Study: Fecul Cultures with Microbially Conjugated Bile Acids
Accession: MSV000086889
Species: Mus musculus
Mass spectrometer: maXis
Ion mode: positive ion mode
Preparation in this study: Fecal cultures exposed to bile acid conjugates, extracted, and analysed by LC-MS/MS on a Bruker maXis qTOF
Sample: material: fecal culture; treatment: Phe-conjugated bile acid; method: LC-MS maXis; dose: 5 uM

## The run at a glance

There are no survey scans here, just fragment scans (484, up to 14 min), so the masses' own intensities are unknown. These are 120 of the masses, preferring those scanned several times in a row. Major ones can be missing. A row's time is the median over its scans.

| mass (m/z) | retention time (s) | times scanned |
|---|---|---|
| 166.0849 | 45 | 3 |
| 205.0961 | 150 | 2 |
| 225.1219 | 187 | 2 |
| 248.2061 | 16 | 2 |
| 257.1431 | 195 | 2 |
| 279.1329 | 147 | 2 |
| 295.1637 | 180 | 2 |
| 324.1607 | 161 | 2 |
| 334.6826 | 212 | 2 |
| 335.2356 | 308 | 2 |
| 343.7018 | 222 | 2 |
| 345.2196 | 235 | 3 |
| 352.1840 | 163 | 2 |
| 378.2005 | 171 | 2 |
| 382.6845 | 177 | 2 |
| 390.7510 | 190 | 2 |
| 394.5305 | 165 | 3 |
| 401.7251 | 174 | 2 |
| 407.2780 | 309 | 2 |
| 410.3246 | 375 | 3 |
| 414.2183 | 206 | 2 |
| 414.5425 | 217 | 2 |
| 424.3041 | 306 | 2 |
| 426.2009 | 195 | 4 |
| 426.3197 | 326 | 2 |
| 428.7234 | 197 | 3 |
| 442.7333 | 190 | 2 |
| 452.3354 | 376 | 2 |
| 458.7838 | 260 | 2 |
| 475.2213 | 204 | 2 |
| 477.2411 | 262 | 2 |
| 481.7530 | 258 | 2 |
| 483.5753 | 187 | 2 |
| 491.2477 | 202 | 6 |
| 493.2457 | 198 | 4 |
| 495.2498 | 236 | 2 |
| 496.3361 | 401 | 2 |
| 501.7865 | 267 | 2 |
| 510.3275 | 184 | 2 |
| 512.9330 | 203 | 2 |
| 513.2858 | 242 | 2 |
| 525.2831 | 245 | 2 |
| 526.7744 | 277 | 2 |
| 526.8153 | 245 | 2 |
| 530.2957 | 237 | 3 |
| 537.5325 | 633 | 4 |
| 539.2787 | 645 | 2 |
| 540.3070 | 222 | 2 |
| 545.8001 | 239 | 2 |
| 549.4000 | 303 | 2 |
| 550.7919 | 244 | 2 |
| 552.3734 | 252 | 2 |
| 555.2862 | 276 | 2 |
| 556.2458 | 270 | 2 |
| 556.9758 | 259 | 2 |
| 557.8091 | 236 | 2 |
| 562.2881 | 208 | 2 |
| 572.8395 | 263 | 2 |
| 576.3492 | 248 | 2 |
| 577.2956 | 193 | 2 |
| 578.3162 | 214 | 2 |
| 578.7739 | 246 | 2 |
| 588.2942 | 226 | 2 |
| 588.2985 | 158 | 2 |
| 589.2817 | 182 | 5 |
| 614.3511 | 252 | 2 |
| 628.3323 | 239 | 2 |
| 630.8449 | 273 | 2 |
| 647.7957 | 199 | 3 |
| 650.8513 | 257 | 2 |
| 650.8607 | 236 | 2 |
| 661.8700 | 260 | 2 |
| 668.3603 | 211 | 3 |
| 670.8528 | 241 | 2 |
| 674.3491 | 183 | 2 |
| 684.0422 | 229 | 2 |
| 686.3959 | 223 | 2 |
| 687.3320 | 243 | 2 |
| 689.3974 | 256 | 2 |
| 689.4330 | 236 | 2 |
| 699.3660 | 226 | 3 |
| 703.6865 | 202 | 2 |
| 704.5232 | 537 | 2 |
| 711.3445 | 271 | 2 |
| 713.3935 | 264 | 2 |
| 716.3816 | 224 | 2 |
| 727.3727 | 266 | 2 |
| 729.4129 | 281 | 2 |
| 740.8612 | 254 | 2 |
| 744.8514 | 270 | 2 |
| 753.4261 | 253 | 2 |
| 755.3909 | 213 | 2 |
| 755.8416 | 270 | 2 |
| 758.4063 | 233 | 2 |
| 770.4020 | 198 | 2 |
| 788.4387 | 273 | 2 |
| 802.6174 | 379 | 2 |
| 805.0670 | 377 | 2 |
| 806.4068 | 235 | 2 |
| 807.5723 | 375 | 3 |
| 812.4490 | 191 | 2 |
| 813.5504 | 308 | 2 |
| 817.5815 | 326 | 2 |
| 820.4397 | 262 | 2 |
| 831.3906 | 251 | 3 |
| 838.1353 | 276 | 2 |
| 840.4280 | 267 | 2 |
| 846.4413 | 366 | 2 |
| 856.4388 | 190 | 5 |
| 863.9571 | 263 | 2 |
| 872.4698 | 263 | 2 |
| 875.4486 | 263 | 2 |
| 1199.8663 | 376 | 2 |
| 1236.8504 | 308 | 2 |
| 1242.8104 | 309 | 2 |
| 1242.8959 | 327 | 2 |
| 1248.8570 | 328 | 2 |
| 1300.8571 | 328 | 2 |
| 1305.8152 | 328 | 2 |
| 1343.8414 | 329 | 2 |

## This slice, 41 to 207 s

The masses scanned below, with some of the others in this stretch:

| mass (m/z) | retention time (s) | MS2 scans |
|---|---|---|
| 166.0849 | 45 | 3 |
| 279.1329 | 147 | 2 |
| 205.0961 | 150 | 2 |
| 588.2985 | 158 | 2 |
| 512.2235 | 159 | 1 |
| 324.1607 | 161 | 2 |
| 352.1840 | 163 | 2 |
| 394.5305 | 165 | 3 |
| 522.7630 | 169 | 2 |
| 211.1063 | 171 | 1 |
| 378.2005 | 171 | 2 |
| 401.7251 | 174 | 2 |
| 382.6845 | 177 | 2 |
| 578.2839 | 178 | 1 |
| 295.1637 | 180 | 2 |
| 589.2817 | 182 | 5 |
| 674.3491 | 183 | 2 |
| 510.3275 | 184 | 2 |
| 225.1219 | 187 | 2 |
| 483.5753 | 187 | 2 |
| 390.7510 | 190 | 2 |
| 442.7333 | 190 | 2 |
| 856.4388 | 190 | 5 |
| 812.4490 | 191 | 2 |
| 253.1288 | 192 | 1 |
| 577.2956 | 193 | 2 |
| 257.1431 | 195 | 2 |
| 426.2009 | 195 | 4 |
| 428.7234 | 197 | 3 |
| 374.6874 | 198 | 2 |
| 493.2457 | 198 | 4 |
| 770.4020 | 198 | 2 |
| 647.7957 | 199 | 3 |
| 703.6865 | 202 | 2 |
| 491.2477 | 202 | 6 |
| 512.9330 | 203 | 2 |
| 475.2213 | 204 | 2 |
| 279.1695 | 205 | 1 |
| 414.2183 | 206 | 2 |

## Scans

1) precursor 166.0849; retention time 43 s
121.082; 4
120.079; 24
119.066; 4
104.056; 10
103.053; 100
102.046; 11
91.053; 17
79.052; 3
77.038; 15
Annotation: Formula C9H11NO2, ion [M+H]+. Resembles Phenylalanine (O=C(O)C(N)Cc1ccccc1) but not peak for peak; possibly an isomer.
Fragment ions: 120.079 C8H10N+ loss of CH2O2; 103.053 C8H7+ loss of CH5NO2; 102.046 C8H6+•; 91.053 C7H7+ loss of C2H5NO2; 77.038 C6H5+ loss of C3H7NO2

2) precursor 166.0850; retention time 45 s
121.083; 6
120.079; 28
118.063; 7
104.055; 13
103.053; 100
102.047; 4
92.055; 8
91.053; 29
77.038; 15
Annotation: C9H11NO2, [M+H]+: Phenylalanine or an isomer (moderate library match). NC(Cc1ccccc1)C(=O)O.
Fragment ions: 120.079 C8H10N+ loss of CH2O2; 103.053 C8H7+ loss of CH5NO2; 91.053 C7H7+ loss of C2H5NO2; 77.038 C6H5+ loss of C3H7NO2

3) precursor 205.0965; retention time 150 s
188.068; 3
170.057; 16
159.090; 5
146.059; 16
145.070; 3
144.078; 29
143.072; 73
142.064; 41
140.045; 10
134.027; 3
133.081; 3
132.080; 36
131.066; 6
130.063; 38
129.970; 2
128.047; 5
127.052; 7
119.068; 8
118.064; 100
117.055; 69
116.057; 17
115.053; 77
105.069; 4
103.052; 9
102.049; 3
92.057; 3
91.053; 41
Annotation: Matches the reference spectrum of Tryptophan. Formula C11H12N2O2, ion [M+H]+, structure NC(Cc1c[nH]c2ccccc12)C(=O)O.
Fragment ions: 159.090 C10H11N2+ tryptophan immonium; 146.059 C9H8NO+ loss of C2H5NO; 143.072 C10H9N+•; 142.064 C10H8N+ loss of CH5NO2; 132.080 C9H10N+ from *Cc1c[nH]c2ccccc12; 130.063 C9H8N+ indolylmethyl (quinolinium); 118.064 C8H8N+ from *c1c[nH]c2ccccc12; 117.055 C8H7N+•; 115.053 C9H7+ loss of C2H6N2O2; 105.069 C8H9+ loss of C3H4N2O2; 91.053 C7H7+ loss of C4H6N2O2

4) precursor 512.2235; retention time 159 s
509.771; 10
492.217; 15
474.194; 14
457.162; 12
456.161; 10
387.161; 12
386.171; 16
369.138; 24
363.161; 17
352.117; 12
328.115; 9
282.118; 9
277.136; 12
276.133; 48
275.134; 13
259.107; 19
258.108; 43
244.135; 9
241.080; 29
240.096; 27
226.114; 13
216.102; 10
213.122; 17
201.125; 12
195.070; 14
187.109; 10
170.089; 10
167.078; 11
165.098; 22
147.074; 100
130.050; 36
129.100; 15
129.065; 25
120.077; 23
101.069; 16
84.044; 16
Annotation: Precursor loses HF to 492.217, C4H8 to 456.161. Small ions: 147.074 C5H11N2O3+, 101.069 C4H9N2O+, 84.044 C4H6NO+.

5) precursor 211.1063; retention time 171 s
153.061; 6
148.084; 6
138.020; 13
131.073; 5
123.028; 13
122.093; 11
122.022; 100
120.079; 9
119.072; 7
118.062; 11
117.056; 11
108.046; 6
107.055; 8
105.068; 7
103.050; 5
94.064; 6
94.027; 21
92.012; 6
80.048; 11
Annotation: Best ion formula, uncertain: C10H15N2O3+.
Fragment ions: 122.022 C6H4NO2+ loss of C4H11NO; 120.079 C8H10N+ loss of C2H5NO3; 117.056 C8H7N+•; 105.068 C8H9+ loss of C2H6N2O3; 103.050 C3H7N2O2+ loss of C7H8O; 94.064 C6H8N+ loss of C4H7NO3; 94.027 C5H4NO+ loss of C5H11NO2; 80.048 C5H6N+ loss of C5H9NO3

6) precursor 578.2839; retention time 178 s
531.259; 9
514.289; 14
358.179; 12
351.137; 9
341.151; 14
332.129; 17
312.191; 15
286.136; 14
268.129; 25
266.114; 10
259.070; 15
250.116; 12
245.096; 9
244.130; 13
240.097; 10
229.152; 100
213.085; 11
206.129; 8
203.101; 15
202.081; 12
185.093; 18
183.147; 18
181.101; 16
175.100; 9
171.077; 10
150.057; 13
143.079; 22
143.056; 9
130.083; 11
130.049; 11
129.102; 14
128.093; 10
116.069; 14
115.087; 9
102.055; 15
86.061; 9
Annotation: Small ions: 130.049 C5H8NO3+, 129.102 C6H13N2O+, 116.069 C5H10NO2+, 102.055 C4H8NO2+.

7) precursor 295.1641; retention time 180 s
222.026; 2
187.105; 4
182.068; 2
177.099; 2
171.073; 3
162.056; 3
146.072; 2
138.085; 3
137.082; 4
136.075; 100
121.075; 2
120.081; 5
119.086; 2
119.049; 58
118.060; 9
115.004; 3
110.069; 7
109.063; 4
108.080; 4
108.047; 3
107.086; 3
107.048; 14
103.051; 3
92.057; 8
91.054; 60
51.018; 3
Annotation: [M+H]+ of C15H22N2O4: H-Tyr-Leu-OH, CC(C)CC(NC(=O)C(N)Cc1ccc(O)cc1)C(=O)O, or an isomer much like it. Likely class: Carboxylic acids and derivatives.
Possible structures for C15H22N2O4 [M+H]+ (probability): 0.39 H-Tyr-Leu-OH, CC(C)CC(NC(=O)C(N)Cc1ccc(O)cc1)C(=O)O; 0.09 H-Tyr-Ile-OH, CCC(C)C(NC(=O)C(N)Cc1ccc(O)cc1)C(=O)O; 0.52 not listed
Fragment ions: 136.075 C8H10NO+ loss of C7H13NO3; 119.049 C8H7O+ loss of C7H16N2O3; 109.063 C7H9O+ loss of C8H14N2O3; 107.048 C7H7O+ loss of C8H16N2O3; 91.054 C7H7+

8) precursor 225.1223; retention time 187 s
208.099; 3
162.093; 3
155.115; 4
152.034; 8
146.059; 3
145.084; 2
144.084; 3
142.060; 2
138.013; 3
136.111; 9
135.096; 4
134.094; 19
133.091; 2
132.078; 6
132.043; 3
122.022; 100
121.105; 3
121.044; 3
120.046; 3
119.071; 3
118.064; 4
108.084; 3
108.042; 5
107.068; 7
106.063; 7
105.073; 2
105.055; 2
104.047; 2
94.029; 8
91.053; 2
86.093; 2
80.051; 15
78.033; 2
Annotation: C11H17N2O3+; most likely C11H16N2O3 as [M+H]+. No structure assigned.
Possible structures for C11H16N2O3 [M+H]+ (probability): 0.17 NCCCCCn1c(C=O)ccc1C(=O)O (in silico); 0.83 not listed
Fragment ions: 152.034 C7H6NO3+ loss of C4H11N; 136.111 C9H14N+ loss of C2H3NO3; 122.022 C6H4NO2+ loss of C5H13NO; 106.063 C7H8N+ loss of C4H9NO3; 94.029 C5H4NO+ loss of C6H13NO2

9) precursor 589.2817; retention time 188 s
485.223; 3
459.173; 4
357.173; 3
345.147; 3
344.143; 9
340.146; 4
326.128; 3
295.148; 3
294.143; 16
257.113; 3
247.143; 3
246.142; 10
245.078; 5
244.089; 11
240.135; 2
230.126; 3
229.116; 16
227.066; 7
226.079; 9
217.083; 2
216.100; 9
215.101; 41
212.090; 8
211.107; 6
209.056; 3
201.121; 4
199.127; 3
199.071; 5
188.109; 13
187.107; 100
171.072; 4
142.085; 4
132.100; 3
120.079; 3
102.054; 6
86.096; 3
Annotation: C24H41N6O11+; most likely C24H40N6O11 as [M+H]+. No structure assigned.
Possible structures for C24H40N6O11 [M+H]+ (probability): 0.07 CC(C)CC(NC(=O)C(CC(N)=O)NC(=O)C(CCC(=O)O)NC(=O)C(NC(=O)C(N)CC(=O)O)C(C)C)C(=O)O (in silico); 0.04 CCC(C)C(NC(=O)C(CC(N)=O)NC(=O)C(CCC(=O)O)NC(=O)C(NC(=O)C(N)CC(=O)O)C(C)C)C(=O)O (in silico); 0.89 not listed
Fragment ions: 344.143 C14H22N3O7+; 294.143 C14H20N3O4+; 246.142 C10H20N3O4+; 245.078 C14H13O4+; 227.066 C10H7N6O+; 226.079 C9H12N3O4+; 216.100 C13H14NO2+; 211.107 C10H15N2O3+; 187.107 C8H15N2O3+; 142.085 C7H12NO2+; 102.054 C4H8NO2+

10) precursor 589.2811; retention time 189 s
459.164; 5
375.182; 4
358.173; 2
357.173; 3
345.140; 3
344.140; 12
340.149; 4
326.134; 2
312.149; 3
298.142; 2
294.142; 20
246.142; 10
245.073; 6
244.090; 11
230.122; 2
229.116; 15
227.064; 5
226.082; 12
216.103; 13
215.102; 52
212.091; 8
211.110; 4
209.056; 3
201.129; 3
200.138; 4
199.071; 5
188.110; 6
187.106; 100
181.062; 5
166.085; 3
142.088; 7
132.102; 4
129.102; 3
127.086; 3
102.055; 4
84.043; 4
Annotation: C24H41N6O11+; most likely C24H40N6O11 as [M+H]+. No structure assigned.
Possible structures for C24H40N6O11 [M+H]+ (probability): 0.07 CC(C)CC(NC(=O)C(CC(N)=O)NC(=O)C(CCC(=O)O)NC(=O)C(NC(=O)C(N)CC(=O)O)C(C)C)C(=O)O (in silico); 0.04 CCC(C)C(NC(=O)C(CC(N)=O)NC(=O)C(CCC(=O)O)NC(=O)C(NC(=O)C(N)CC(=O)O)C(C)C)C(=O)O (in silico); 0.89 not listed
Fragment ions: 294.142 C14H20N3O4+; 246.142 C10H20N3O4+; 244.090 C9H14N3O5+; 229.116 C10H17N2O4+; 211.110 C15H15O+; 200.138 C9H18N3O2+; 187.106 C8H15N2O3+; 102.055 C4H8NO2+

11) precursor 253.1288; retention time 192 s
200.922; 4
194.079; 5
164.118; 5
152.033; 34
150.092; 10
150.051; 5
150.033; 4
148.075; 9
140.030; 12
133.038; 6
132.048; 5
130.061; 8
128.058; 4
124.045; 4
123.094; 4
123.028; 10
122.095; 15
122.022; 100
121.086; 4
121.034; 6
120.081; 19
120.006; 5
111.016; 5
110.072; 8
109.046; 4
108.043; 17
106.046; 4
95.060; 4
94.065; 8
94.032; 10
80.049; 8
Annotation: Best ion formula, uncertain: C11H17N4O3+.
Fragment ions: 194.079 C10H12NO3+ loss of CH5N3; 164.118 C9H14N3+ loss of C2H3NO3; 152.033 C7H6NO3+ loss of C4H11N3; 148.075 C9H10NO+ loss of C2H7N3O2; 133.038 C7H5N2O+ loss of C4H12N2O2; 122.095 C8H12N+ loss of C3H5N3O3; 122.022 C6H4NO2+ loss of C5H13N3O; 108.043 C6H6NO+ loss of C5H11N3O2; 95.060 C5H7N2+ loss of C6H10N2O3; 94.065 C6H8N+ loss of C5H9N3O3; 80.049 C5H6N+ loss of C6H11N3O3

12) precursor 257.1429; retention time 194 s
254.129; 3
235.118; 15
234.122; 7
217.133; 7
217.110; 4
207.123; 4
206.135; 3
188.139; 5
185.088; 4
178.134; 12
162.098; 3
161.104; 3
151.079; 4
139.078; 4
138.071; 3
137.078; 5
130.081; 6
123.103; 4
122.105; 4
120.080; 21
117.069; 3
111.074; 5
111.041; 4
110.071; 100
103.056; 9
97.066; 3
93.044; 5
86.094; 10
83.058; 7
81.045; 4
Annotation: Tentative formulas, best first: C11H21N4OS+ 0.10. Small ions: 120.080 C8H10N+.

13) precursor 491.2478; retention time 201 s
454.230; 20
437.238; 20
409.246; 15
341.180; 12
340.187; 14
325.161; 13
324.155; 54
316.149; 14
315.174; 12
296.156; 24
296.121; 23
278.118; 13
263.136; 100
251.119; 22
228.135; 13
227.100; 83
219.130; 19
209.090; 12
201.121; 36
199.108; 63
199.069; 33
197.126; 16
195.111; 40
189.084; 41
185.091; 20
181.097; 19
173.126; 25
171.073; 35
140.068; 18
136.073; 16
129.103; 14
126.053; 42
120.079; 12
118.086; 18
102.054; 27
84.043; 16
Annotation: C24H35N4O7+; most likely C24H34N4O7 as [M+H]+. No structure assigned.
Possible structures for C24H34N4O7 [M+H]+ (probability): 0.15 CCC(C)C(NC(=O)C(N)CC(=O)O)C(=O)N1CCCC1C(=O)NC(Cc1ccccc1)C(=O)O; 0.05 CC(C)C(NC(=O)C(N)CCC(=O)O)C(=O)N1CCCC1C(=O)NC(Cc1ccccc1)C(=O)O (in silico); 0.03 CC(C)C(N)C(=O)NC(CCC(=O)O)C(=O)N1CCCC1C(=O)NC(Cc1ccccc1)C(=O)O (in silico); 0.77 not listed
Fragment ions: 437.238 C21H33N4O6+ loss of C3H2O; 409.246 C22H35NO6+•; 341.180 C15H25N4O5+ loss of C9H10O2; 340.187 C21H26NO3+ loss of C3H9N3O4; 315.174 C14H25N3O5+•; 296.121 C13H18N3O5+ loss of C11H17NO2; 263.136 C14H19N2O3+; 228.135 C15H18NO+; 227.100 C10H15N2O4+; 209.090 C10H13N2O3+; 201.121 C9H17N2O3+; 199.108 C12H13N3+•; 199.069 C8H11N2O4+; 197.126 C10H17N2O2+; 195.111 C10H15N2O2+; 185.091 C8H13N2O3+; 181.097 C9H13N2O2+; 173.126 C8H17N2O2+; 126.053 C6H8NO2+; 118.086 C5H12NO2+; 102.054 C4H8NO2+; 84.043 C4H6NO+

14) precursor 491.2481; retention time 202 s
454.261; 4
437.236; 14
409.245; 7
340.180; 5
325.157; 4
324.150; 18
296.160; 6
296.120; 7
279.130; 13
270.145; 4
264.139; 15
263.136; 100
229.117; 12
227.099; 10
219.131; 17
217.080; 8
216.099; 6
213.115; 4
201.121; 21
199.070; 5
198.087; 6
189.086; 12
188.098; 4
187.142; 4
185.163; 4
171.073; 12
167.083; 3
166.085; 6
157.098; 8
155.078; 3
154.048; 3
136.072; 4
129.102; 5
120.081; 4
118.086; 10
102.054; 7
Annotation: C24H35N4O7+; most likely C24H34N4O7 as [M+H]+. No structure assigned.
Possible structures for C24H34N4O7 [M+H]+ (probability): 0.20 CCC(C)C(NC(=O)C(N)CC(=O)O)C(=O)N1CCCC1C(=O)NC(Cc1ccccc1)C(=O)O; 0.08 CC(C)C(NC(=O)C(N)CCC(=O)O)C(=O)N1CCCC1C(=O)NC(Cc1ccccc1)C(=O)O (in silico); 0.72 not listed
Fragment ions: 437.236 C21H33N4O6+ loss of C3H2O; 340.180 C23H22N3+; 296.120 C13H18N3O5+ loss of C11H17NO2; 279.130 C14H19N2O4+; 263.136 C14H19N2O3+; 229.117 C10H17N2O4+; 227.099 C10H15N2O4+; 219.131 C9H19N2O4+; 217.080 C8H13N2O5+; 216.099 C13H14NO2+; 201.121 C9H17N2O3+; 199.070 C8H11N2O4+; 198.087 C8H12N3O3+; 189.086 C7H13N2O4+; 166.085 C9H12NO2+; 129.102 C6H13N2O+; 120.081 C8H10N+; 118.086 C5H12NO2+; 102.054 C4H8NO2+

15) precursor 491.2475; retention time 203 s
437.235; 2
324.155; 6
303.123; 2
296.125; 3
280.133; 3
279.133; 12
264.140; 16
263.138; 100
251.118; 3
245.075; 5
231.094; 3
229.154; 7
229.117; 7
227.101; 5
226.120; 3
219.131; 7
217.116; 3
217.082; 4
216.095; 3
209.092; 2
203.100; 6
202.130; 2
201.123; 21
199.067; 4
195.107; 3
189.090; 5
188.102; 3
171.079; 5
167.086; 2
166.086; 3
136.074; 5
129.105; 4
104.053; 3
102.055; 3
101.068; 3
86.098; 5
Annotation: C24H35N4O7+; most likely C24H34N4O7 as [M+H]+. No structure assigned.
Possible structures for C24H34N4O7 [M+H]+ (probability): 0.20 CCC(C)C(NC(=O)C(N)CC(=O)O)C(=O)N1CCCC1C(=O)NC(Cc1ccccc1)C(=O)O; 0.08 CC(C)C(NC(=O)C(N)CCC(=O)O)C(=O)N1CCCC1C(=O)NC(Cc1ccccc1)C(=O)O (in silico); 0.72 not listed
Fragment ions: 279.133 C14H19N2O4+; 263.138 C14H19N2O3+; 245.075 C9H13N2O6+; 229.154 C11H21N2O3+; 229.117 C10H17N2O4+; 227.101 C10H15N2O4+; 219.131 C9H19N2O4+; 203.100 C8H15N2O4+; 201.123 C9H17N2O3+; 189.090 C12H13O2+; 171.079 C12H11O+; 136.074 C8H10NO+

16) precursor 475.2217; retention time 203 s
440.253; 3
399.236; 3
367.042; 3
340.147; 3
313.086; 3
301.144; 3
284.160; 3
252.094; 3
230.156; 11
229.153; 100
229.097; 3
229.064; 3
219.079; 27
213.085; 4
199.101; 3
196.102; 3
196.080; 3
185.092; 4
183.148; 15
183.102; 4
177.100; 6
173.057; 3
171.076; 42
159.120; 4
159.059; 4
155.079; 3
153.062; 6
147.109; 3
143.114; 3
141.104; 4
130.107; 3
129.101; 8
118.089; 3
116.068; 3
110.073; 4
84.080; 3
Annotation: C20H35N4O7S+; most likely C20H34N4O7S as [M+H]+. No structure assigned.
Possible structures for C20H34N4O7S [M+H]+ (probability): 0.12 CCC(C)C(NC(=O)C1CCCN1C(=O)C(CCSC)NC(=O)C(N)CC(=O)O)C(=O)O (in silico); 0.04 CSCCC(NC(=O)C(N)CC(=O)O)C(=O)N1CCCC1C(=O)NC(CC(C)C)C(=O)O (in silico); 0.84 not listed
Fragment ions: 229.153 C11H21N2O3+; 213.085 C9H13N2O4+; 183.148 C10H19N2O+; 177.100 C10H13N2O+; 171.076 C7H11N2O3+; 129.101 C6H13N2O+

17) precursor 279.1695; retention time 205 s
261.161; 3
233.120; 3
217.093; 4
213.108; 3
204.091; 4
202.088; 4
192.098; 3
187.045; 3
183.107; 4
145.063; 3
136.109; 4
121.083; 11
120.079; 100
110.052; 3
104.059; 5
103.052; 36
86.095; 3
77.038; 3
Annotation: Best ion formula, uncertain: C15H23N2O3+. This spectrum alone may not be enough to confirm it.
Possible structures for C15H22N2O3 [M+H]+ (probability): 0.04 H-Leu-Phe-OH, CC(C)CC(N)C(=O)NC(Cc1ccccc1)C(=O)O; 0.03 H-Ile-Phe, CCC(C)C(N)C(=O)NC(Cc1ccccc1)C(=O)O; 0.03 Phenylalanylisoleucine, CCC(C)C(NC(=O)C(N)Cc1ccccc1)C(=O)O; 0.90 not listed
Fragment ions: 120.079 C8H10N+ loss of C7H13NO3

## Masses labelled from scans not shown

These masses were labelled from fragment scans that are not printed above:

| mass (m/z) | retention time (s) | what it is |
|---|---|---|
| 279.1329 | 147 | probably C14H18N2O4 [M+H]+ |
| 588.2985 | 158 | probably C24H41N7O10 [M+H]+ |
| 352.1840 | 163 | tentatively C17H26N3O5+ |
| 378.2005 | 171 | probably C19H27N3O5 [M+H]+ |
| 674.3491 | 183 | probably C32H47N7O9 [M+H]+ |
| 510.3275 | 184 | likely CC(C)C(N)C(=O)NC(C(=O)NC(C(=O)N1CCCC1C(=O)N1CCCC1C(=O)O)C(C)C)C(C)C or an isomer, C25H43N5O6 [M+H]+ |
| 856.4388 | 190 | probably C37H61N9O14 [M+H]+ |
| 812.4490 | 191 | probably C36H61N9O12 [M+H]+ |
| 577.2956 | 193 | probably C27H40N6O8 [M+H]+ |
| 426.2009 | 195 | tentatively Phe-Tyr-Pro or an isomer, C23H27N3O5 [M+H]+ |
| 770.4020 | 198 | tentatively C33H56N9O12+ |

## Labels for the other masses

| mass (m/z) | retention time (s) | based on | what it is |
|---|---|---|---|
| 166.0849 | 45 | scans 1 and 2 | tentatively Phenylalanine or an isomer, C9H11NO2 [M+H]+ |
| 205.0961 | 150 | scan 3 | putatively Tryptophan, C11H12N2O2 [M+H]+ |
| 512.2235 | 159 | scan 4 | unassigned |
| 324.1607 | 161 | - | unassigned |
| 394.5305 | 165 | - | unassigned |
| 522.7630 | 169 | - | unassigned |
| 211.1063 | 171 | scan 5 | tentatively C10H15N2O3+ |
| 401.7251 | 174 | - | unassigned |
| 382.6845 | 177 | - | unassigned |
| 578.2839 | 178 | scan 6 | unassigned |
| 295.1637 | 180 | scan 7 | H-Tyr-Leu-OH or an isomer, C15H22N2O4 [M+H]+ |
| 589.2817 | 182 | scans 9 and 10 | probably C24H40N6O11 [M+H]+ |
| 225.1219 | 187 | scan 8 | probably C11H16N2O3 [M+H]+ |
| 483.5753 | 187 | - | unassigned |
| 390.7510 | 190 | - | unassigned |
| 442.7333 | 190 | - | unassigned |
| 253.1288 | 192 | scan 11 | tentatively C11H17N4O3+ |
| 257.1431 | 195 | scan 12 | unassigned |
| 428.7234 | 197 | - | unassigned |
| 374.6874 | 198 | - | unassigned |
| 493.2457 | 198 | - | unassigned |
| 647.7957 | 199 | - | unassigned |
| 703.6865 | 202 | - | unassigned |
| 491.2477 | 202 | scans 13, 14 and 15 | probably C24H34N4O7 [M+H]+ |
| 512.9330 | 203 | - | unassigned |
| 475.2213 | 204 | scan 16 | probably C20H34N4O7S [M+H]+ |
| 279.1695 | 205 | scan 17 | tentatively C15H23N2O3+ |
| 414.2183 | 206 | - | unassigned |